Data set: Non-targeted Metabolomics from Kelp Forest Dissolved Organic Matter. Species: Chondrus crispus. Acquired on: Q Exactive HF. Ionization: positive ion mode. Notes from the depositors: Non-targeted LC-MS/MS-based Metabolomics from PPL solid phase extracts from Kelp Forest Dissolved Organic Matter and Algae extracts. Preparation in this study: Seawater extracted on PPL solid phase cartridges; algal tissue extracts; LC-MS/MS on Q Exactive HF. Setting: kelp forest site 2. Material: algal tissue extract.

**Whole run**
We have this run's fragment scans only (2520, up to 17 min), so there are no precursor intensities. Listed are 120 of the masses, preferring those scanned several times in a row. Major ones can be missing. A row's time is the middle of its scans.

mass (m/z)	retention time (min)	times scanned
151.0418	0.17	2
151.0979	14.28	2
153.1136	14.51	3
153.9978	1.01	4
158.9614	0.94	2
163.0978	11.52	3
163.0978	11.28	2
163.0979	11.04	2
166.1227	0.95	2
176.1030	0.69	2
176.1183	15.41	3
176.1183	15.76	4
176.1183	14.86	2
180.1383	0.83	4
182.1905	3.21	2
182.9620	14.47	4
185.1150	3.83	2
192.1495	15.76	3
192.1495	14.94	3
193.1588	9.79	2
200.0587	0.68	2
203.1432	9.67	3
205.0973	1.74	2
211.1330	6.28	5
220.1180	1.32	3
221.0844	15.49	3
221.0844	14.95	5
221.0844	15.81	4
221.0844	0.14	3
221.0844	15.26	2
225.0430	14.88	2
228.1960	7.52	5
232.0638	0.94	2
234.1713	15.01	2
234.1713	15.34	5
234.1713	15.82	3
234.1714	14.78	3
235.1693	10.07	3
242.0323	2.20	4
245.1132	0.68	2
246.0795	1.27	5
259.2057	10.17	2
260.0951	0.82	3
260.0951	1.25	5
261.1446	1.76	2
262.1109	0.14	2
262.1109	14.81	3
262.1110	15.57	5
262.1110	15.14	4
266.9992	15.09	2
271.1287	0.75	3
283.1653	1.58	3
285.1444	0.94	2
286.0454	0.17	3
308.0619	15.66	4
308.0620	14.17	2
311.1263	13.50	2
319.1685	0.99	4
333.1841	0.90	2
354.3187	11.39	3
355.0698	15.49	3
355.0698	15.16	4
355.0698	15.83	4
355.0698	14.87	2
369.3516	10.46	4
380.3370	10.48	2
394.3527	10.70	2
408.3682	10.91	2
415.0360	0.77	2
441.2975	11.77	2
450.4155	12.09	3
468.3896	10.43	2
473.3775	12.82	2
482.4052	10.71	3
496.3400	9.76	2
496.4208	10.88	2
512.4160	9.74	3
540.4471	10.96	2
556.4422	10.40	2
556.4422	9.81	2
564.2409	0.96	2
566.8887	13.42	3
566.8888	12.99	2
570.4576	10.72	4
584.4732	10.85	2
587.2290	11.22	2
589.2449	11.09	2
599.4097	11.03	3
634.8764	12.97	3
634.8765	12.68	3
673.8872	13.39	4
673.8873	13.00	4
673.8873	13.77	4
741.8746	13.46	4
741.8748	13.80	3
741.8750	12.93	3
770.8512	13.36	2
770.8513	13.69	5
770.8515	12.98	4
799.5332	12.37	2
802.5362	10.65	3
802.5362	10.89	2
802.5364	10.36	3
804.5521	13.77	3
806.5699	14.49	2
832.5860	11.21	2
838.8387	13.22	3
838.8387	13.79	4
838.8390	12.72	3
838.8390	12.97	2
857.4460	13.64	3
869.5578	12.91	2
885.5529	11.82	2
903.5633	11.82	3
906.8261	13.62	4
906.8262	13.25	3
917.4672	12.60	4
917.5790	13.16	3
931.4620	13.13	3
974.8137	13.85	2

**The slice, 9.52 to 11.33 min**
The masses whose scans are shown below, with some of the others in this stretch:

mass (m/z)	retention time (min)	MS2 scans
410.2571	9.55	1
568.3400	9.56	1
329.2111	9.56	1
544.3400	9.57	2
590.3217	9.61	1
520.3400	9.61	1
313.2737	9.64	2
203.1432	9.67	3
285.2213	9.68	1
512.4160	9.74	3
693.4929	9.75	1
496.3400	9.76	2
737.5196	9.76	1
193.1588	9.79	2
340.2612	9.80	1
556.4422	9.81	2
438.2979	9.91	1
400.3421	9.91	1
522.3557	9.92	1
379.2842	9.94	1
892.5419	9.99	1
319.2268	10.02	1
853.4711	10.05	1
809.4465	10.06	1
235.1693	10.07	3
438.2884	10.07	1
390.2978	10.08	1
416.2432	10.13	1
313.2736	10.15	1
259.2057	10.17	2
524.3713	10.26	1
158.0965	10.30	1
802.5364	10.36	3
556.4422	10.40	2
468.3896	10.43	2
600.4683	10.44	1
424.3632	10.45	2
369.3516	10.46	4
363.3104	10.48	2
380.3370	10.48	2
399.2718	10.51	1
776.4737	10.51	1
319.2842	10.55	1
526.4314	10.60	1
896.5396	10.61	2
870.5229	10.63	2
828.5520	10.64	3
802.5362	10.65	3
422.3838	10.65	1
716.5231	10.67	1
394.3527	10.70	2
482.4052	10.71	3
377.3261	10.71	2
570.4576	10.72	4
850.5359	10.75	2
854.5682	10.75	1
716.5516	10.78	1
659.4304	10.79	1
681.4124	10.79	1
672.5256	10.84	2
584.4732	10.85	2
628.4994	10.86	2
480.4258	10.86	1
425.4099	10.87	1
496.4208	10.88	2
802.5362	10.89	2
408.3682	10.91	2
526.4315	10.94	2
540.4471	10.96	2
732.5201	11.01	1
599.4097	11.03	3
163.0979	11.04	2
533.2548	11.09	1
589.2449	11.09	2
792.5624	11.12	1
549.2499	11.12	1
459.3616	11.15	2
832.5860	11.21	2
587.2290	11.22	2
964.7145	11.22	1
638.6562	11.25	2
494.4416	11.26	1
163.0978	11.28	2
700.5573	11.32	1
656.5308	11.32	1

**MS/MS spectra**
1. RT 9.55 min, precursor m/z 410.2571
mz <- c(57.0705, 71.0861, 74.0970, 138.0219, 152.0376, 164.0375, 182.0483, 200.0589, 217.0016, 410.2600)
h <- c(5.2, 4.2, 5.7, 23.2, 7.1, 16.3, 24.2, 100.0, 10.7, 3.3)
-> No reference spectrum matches. Formula candidates: C19H40NO6S+, score 0.46. Low-mass fragments fit 74.0970 C4H12N+, 57.0705 C4H9+.

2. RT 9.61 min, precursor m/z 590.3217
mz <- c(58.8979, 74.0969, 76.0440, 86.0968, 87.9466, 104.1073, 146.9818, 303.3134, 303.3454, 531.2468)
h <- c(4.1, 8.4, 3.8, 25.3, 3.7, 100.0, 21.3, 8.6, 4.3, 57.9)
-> Fragments: 104.1073 C5H14NO+, 86.0968 C5H12N+. Tentatively the lipid LPC 22:6 (C30H50NO7P, [M+Na]+). Confidence 0.59.

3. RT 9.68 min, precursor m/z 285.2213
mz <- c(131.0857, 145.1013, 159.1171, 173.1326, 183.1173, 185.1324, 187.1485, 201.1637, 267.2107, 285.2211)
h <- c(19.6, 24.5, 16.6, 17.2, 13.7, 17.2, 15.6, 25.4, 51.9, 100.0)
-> Assigned product ions: 267.2107 C20H27+, 201.1637 C15H21+, 185.1324 C14H17+, 173.1326 C13H17+, 145.1013 C11H13+, 131.0857 C10H11+. Tentatively the lipid FA 20:5 (C20H30O2, [M+H-H2O]+). Confidence 0.63.

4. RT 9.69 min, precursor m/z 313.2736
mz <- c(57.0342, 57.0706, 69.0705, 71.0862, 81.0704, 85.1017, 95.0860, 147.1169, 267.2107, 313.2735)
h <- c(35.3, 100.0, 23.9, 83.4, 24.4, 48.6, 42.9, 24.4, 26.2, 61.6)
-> Peaks explained: 85.1017 C6H13+, 71.0862 C5H11+, 57.0706 C4H9+. Probably MG 16:0, C19H38O4, as [M+H-H2O]+. Confidence 0.81.

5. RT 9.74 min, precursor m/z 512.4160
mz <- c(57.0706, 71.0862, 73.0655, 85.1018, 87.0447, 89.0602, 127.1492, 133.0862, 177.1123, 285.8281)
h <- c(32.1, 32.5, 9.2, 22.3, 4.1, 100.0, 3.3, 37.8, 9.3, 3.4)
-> [M+NH4]+ of C26H54O8; a weak lead is Dodecylheptaglycol, CCCCCCCCCCCCOCCOCCOCCOCCOCCOCCOCCO or something close to it. Confidence 0.53. Likely class: Organooxygen compounds.

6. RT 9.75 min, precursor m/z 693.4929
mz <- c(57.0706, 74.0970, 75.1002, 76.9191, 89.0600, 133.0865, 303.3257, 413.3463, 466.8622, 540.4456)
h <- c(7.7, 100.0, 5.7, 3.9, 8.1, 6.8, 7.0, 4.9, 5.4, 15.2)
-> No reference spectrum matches. No formula scored well. Low-mass fragments fit 133.0865 C6H13O3+, 89.0600 C4H9O2+, 74.0970 C4H12N+.

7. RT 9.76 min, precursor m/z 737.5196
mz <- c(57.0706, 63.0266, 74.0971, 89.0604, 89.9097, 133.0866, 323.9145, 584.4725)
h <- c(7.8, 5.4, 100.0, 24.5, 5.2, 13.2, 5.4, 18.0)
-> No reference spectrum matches. No formula scored well. Low-mass fragments fit 133.0866 C6H13O3+, 89.0604 C4H9O2+, 74.0971 C4H12N+. Commonly read as 89.0604 (polyethylene glycol unit), though other structures fit.

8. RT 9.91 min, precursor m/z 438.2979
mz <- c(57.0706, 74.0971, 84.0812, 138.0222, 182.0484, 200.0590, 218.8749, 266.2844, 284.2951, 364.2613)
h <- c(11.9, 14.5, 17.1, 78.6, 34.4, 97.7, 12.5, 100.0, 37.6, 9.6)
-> Peaks explained: 284.2951 C18H38NO+, 266.2844 C18H36N+. Tentatively the lipid LPE O-16:1 (C21H44NO6P, [M+H]+).

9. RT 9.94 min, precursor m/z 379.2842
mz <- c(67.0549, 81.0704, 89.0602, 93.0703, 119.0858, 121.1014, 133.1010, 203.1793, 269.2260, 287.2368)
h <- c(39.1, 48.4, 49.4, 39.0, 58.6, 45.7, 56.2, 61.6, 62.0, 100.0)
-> Peaks explained: 287.2368 C20H31O+, 203.1793 C15H23+, 133.1010 C10H13+, 119.0858 C9H11+. Ion C23H39O4+, likely [M+H]+ of C23H38O4; structure open. Confidence 0.98. Likely class: Glycerolipids.

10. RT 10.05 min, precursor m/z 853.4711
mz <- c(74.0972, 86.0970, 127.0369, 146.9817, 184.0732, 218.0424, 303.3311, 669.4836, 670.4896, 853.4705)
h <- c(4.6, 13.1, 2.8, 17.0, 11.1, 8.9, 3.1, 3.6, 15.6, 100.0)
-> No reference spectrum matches. No formula scored well. Low-mass fragments fit 86.0970 C5H12N+.

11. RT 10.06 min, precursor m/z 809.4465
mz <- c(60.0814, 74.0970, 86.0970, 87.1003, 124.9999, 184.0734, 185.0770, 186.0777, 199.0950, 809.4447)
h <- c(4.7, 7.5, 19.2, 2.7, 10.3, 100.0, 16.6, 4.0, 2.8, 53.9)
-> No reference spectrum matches. No formula scored well. Low-mass fragments fit 86.0970 C5H12N+, 74.0970 C4H12N+.

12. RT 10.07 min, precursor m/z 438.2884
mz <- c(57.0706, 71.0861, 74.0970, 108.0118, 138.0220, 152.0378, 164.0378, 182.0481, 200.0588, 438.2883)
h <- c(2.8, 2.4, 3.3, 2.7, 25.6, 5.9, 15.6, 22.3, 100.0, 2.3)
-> Tentative composition C21H44NO6S+. Confidence 0.56.

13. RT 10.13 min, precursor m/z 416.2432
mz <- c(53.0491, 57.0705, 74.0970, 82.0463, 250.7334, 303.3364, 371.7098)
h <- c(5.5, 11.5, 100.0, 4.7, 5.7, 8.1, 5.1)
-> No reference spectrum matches. Formula candidates: C24H34NO5+, score 0.61. Low-mass fragments fit 74.0970 C4H12N+, 57.0705 C4H9+.

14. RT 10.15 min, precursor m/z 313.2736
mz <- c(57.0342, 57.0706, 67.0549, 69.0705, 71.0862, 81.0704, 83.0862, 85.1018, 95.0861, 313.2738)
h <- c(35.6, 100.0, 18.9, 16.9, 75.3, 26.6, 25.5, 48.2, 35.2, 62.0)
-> Peaks explained: 71.0862 C5H11+, 57.0706 C4H9+. Probably MG 16:0, C19H38O4, as [M+H-H2O]+. Confidence 0.84.

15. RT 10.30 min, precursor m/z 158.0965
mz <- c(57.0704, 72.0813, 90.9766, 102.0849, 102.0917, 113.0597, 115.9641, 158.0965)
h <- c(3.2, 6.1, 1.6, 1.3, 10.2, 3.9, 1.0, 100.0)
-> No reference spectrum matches. No formula scored well. Low-mass fragments fit 57.0704 C4H9+.

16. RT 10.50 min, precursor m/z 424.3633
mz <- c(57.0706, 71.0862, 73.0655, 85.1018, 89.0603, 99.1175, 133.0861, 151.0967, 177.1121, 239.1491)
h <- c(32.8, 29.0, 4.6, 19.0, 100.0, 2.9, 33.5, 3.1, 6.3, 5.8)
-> [M+NH4]+ of C22H46O6; a weak lead is Laureth-5, CCCCCCCCCCCCOCCOCCOCCOCCOCCO or something close to it. Confidence 0.69. Likely class: Organooxygen compounds.

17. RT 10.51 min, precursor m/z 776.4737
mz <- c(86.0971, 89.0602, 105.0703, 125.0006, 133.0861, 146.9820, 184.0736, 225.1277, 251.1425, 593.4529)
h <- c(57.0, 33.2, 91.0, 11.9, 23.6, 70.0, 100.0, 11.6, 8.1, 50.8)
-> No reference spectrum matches. No formula scored well. Low-mass fragments fit 133.0861 C6H13O3+, 105.0703 C8H9+, 89.0602 C4H9O2+, 86.0971 C5H12N+. Commonly read as 133.0861 (polyethylene glycol unit), 89.0602 (polyethylene glycol unit), though other structures fit.

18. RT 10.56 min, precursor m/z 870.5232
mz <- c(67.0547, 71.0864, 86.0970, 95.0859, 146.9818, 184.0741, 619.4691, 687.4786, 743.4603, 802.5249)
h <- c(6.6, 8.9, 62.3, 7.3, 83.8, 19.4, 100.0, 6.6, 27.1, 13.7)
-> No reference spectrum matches. No formula scored well. Low-mass fragments fit 95.0859 C7H11+, 86.0970 C5H12N+, 67.0547 C5H7+.

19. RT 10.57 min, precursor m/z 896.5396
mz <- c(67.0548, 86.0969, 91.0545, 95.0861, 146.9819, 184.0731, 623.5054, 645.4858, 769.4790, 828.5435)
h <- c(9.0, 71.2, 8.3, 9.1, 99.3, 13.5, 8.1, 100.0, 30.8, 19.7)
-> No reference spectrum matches. No formula scored well. Low-mass fragments fit 95.0861 C7H11+, 91.0545 C7H7+, 86.0969 C5H12N+, 67.0548 C5H7+.

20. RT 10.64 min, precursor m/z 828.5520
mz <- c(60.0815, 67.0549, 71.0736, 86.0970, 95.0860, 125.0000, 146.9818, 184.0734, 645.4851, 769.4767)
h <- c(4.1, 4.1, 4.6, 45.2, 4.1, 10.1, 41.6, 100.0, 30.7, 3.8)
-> Fragment formulas: 645.4851 C34H71NaO7P+, 146.9818 C2H5NaO4P+, 95.0860 C7H11+, 86.0970 C5H12N+, 67.0549 C5H7+, 60.0815 C3H10N+. Tentative composition C46H80NNaO8P+. Confidence 0.85. Likely class: Glycerophospholipids.

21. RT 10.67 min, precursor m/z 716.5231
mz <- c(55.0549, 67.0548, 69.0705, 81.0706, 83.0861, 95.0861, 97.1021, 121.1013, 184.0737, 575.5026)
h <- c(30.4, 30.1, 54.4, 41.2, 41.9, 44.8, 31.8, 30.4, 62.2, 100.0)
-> Peaks explained: 184.0737 C5H15NO4P+, 69.0705 C5H9+. Ion formula C39H75NO8P+; adduct and structure open. Confidence 1.00. Likely class: Glycerophospholipids.

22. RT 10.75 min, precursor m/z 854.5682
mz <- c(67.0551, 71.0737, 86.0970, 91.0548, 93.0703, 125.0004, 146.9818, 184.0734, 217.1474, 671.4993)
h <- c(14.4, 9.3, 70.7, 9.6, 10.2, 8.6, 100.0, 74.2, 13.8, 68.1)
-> Probably PC 40:7, C48H82NO8P, as [M+Na]+. Another ion of the same compound would help confirm this. Confidence 0.77.

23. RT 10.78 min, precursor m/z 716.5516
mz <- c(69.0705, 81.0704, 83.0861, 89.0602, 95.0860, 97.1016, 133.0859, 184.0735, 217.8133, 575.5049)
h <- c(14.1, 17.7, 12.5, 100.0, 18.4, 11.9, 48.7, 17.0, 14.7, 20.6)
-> Peaks explained: 133.0859 C6H13O3+, 95.0860 C7H11+, 89.0602 C4H9O2+, 81.0704 C6H9+. [M+NH4]+ of C36H74O12; a weak lead is CCCCCCCCCCCCCCOCCOCCOCCOCCOCCOCCOCCOCCOCCOCCOCCO or something close to it. Confidence 0.50.
Chance of each structure for C36H74O12 [M+NH4]+:
  CCCCCCCCCCCCCCOCCOCCOCCOCCOCCOCCOCCOCCOCCOCCOCCO 0.40
  CCCCCCCCCCCCOCC(CC)OCCOCCOCCOCCOCCOCCOCCOCCOCCOCCO 0.07
  CCCCCCCCCCCCOCCCCOCCOCCOCCOCCOCCOCCOCCOCCOCCOCCO 0.04
  CCCCCCCCOCCOCCOCCOCCOCCOCCOCCOCCOCCOCCOCCOCCCCCC 0.04
  not listed 0.45

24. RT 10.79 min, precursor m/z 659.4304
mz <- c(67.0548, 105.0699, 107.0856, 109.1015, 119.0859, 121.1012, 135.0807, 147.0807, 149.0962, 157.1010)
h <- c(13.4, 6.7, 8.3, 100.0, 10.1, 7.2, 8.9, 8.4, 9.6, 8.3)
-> Fragment formulas: 149.0962 C10H13O+, 147.0807 C10H11O+, 135.0807 C9H11O+, 119.0859 C9H11+, 109.1015 C8H13+, 67.0548 C5H7+. Putatively Fucoxanthin (C42H58O6, [M+H]+): CC1(C)CC(OC(C)=O)CC(C)(O)C1=C=CC(C)=CC=CC(C)=CC=CC=C(C)C=CC=C(C)C(=O)CC12OC1(C)CC(O)CC2(C)C. Class: Lipids and lipid-like molecules / Prenol lipids.

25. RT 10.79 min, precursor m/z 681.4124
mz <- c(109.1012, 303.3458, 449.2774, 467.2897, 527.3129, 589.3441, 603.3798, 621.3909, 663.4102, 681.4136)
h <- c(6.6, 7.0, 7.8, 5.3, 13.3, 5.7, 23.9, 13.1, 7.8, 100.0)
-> Appears at about the same time as scan 24, and together they fit one molecule, C42H58O6, as [M+H]+ there and [M+Na]+ here. That would make the ion C42H58NaO6+.

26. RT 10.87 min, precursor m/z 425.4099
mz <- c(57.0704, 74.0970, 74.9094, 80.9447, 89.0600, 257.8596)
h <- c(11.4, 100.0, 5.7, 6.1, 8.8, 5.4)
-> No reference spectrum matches. Formula candidates: C26H53N2O2+, score 0.71. Top candidate: [M+H]+ of C26H52N2O2. Assuming C26H53N2O2+: fragments: 74.0970 C4H12N+, 57.0704 C4H9+.

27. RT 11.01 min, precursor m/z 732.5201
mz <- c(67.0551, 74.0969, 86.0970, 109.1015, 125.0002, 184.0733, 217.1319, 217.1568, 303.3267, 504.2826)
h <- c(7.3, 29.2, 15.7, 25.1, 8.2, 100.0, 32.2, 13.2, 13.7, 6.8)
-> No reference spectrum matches. No formula scored well. Low-mass fragments fit 109.1015 C8H13+, 86.0970 C5H12N+, 74.0969 C4H12N+.

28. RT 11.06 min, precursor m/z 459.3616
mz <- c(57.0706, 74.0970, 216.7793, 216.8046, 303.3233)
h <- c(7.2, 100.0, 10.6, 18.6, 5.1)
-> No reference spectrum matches. Formula candidates: C25H51N2O3S+, score 0.10. Low-mass fragments fit 74.0970 C4H12N+.

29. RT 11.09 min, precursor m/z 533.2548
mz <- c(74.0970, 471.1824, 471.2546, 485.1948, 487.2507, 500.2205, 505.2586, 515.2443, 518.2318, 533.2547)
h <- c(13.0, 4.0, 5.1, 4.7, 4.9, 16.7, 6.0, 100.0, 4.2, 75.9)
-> Fragment formulas: 515.2443 C33H31N4O2+, 74.0970 C4H12N+. Ion C33H33N4O3+, likely [M+H]+ of C33H32N4O3; structure open. Confidence 0.80. Likely class: Tetrapyrroles and derivatives.

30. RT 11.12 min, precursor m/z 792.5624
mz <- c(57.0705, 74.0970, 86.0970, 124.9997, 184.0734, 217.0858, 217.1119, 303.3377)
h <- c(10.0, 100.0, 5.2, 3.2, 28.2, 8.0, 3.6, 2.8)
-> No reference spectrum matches. No formula scored well. Low-mass fragments fit 86.0970 C5H12N+, 74.0970 C4H12N+.

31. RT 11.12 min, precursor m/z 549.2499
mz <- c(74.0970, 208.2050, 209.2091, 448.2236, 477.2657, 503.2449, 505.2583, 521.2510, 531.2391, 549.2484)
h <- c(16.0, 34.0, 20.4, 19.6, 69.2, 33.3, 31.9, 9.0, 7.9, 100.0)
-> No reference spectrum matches. No formula scored well. Precursor loses CH2O2 to 503.2449. Low-mass fragments fit 74.0970 C4H12N+.

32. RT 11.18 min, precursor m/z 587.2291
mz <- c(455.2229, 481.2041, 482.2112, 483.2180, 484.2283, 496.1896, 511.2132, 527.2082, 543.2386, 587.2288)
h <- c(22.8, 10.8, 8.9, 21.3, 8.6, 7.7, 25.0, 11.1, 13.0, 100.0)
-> Fragment formulas: 527.2082 C33H27N4O3+, 511.2132 C33H27N4O2+, 481.2041 C32H25N4O+. Ion C35H31N4O5+, likely [M+H]+ of C35H30N4O5; structure open. Confidence 0.74. Likely class: Tetrapyrroles and derivatives.

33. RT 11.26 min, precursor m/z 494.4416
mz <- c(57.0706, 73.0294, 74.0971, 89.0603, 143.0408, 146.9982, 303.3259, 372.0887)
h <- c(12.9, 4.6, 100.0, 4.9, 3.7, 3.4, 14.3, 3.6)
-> Tentative composition C27H60NO6+. The call may need more than this one scan. Confidence 0.62.

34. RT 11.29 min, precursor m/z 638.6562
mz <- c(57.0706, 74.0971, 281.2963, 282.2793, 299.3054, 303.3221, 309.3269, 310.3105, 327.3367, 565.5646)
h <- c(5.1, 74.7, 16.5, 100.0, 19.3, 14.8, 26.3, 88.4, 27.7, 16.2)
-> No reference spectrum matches. Formula candidates: C40H84N3O2+, score 0.48. Low-mass fragments fit 74.0971 C4H12N+.

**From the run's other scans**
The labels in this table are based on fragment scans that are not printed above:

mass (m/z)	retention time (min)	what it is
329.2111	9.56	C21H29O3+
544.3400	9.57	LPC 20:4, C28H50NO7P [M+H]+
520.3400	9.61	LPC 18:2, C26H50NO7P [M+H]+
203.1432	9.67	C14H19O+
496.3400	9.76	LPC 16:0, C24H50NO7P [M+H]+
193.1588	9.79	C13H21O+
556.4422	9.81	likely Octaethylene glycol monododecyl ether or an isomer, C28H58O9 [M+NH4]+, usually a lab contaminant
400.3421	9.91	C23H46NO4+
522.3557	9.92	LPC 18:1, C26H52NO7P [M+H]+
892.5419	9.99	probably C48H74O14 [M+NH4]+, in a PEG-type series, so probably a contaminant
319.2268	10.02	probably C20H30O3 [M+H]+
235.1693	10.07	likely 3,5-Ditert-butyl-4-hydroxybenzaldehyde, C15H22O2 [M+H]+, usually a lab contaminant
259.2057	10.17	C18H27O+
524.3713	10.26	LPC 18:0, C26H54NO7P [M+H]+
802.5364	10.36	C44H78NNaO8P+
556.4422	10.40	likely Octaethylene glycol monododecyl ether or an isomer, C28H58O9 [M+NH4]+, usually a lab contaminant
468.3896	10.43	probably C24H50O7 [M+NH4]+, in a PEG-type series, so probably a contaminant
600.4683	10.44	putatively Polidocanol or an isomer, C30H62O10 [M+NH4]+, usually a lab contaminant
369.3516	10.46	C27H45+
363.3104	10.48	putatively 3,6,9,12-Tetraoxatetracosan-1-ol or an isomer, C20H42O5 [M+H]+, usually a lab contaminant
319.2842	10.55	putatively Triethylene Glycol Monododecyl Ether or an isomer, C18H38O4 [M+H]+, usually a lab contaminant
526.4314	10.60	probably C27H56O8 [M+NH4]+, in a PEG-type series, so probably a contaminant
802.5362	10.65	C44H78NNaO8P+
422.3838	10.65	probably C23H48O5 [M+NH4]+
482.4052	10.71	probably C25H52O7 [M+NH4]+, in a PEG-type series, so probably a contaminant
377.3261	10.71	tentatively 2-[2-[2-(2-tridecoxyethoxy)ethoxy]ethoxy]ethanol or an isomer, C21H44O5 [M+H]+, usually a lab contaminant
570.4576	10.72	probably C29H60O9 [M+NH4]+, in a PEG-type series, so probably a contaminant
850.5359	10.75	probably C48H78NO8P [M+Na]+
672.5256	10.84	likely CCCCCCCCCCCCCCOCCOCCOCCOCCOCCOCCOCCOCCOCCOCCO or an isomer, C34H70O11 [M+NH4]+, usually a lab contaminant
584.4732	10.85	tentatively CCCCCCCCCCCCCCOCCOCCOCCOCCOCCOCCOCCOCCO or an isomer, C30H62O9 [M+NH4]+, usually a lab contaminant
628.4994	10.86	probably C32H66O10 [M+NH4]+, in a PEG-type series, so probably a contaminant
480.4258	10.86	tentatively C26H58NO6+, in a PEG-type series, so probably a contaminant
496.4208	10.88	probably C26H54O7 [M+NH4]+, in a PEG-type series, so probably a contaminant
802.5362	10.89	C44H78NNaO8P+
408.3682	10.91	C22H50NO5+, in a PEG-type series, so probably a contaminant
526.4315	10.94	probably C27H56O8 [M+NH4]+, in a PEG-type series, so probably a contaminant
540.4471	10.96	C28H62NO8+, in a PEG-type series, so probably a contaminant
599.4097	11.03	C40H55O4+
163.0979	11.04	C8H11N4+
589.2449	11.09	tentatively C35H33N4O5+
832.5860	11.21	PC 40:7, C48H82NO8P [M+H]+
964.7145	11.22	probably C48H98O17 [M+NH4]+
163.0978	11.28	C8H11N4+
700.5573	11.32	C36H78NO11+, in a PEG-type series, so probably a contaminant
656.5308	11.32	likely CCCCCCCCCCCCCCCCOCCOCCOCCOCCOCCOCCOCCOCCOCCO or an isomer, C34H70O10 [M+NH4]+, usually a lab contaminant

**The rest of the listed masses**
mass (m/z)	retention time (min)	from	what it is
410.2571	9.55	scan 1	no label
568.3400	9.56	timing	probably [M+H]+ of the molecule that gives 590.3217 (tentatively LPC 22:6)
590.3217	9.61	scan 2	tentatively LPC 22:6, C30H50NO7P [M+Na]+
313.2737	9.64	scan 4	likely MG 16:0, C19H38O4 [M+H-H2O]+
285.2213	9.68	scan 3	tentatively FA 20:5, C20H30O2 [M+H-H2O]+
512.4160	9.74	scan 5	tentatively Dodecylheptaglycol or an isomer, C26H54O8 [M+NH4]+, usually a lab contaminant
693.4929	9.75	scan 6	no label
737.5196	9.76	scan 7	no label
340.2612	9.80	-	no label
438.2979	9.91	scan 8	tentatively LPE O-16:1, C21H44NO6P [M+H]+
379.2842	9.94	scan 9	probably C23H38O4 [M+H]+
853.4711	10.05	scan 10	no label
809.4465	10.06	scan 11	no label
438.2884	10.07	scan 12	tentatively C21H44NO6S+
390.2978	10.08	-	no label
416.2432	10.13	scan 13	no label
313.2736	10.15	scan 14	likely MG 16:0, C19H38O4 [M+H-H2O]+
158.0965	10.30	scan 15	no label
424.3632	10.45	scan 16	tentatively Laureth-5 or an isomer, C22H46O6 [M+NH4]+, usually a lab contaminant
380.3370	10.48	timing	probably [M+NH4]+ of the molecule that gives 363.3104 (putatively 3,6,9,12-Tetraoxatetracosan-1-ol or an isomer), usually a lab contaminant
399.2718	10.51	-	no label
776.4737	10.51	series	probably a PEG-type polymer or detergent, in a series 44.026 Da apart in neutral mass
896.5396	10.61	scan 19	no label
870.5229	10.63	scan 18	no label
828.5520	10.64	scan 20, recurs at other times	tentatively C46H80NNaO8P+ (perhaps background, or a peak's tail)
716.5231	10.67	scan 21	C39H75NO8P+
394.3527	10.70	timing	probably [M+NH4]+ of the molecule that gives 377.3261 (C21H44O5), usually a lab contaminant
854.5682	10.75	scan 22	likely PC 40:7, C48H82NO8P [M+Na]+
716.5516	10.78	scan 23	tentatively CCCCCCCCCCCCCCOCCOCCOCCOCCOCCOCCOCCOCCOCCOCCOCCO or an isomer, C36H74O12 [M+NH4]+, usually a lab contaminant
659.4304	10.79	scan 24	putatively Fucoxanthin, C42H58O6 [M+H]+
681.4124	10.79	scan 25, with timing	probably [M+Na]+ of the molecule that gives 659.4304 (putatively Fucoxanthin)
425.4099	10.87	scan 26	no label
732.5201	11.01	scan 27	no label
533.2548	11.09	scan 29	probably C33H32N4O3 [M+H]+
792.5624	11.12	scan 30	no label
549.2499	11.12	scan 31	no label
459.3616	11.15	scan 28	no label
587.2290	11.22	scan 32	probably C35H30N4O5 [M+H]+
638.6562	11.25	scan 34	no label
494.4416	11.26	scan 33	tentatively C27H60NO6+

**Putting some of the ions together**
- At 9.61 min, 2 masses probably come from one molecule, tentatively LPC 22:6 (C30H50NO7P): 590.3217 [M+Na]+ and 568.3400 [M+H]+.
- At 10.48 min, 2 masses probably come from one molecule, putatively 3,6,9,12-Tetraoxatetracosan-1-ol or an isomer (C20H42O5), usually a lab contaminant: 363.3104 [M+H]+ and 380.3370 [M+NH4]+.
- At 10.71 min, 2 masses probably come from one molecule, tentatively 2-[2-[2-(2-tridecoxyethoxy)ethoxy]ethoxy]ethanol or an isomer (C21H44O5), usually a lab contaminant: 377.3261 [M+H]+ and 394.3527 [M+NH4]+.
- At 10.79 min, 2 masses probably come from one molecule, putatively Fucoxanthin (C42H58O6): 659.4304 [M+H]+ and 681.4124 [M+Na]+.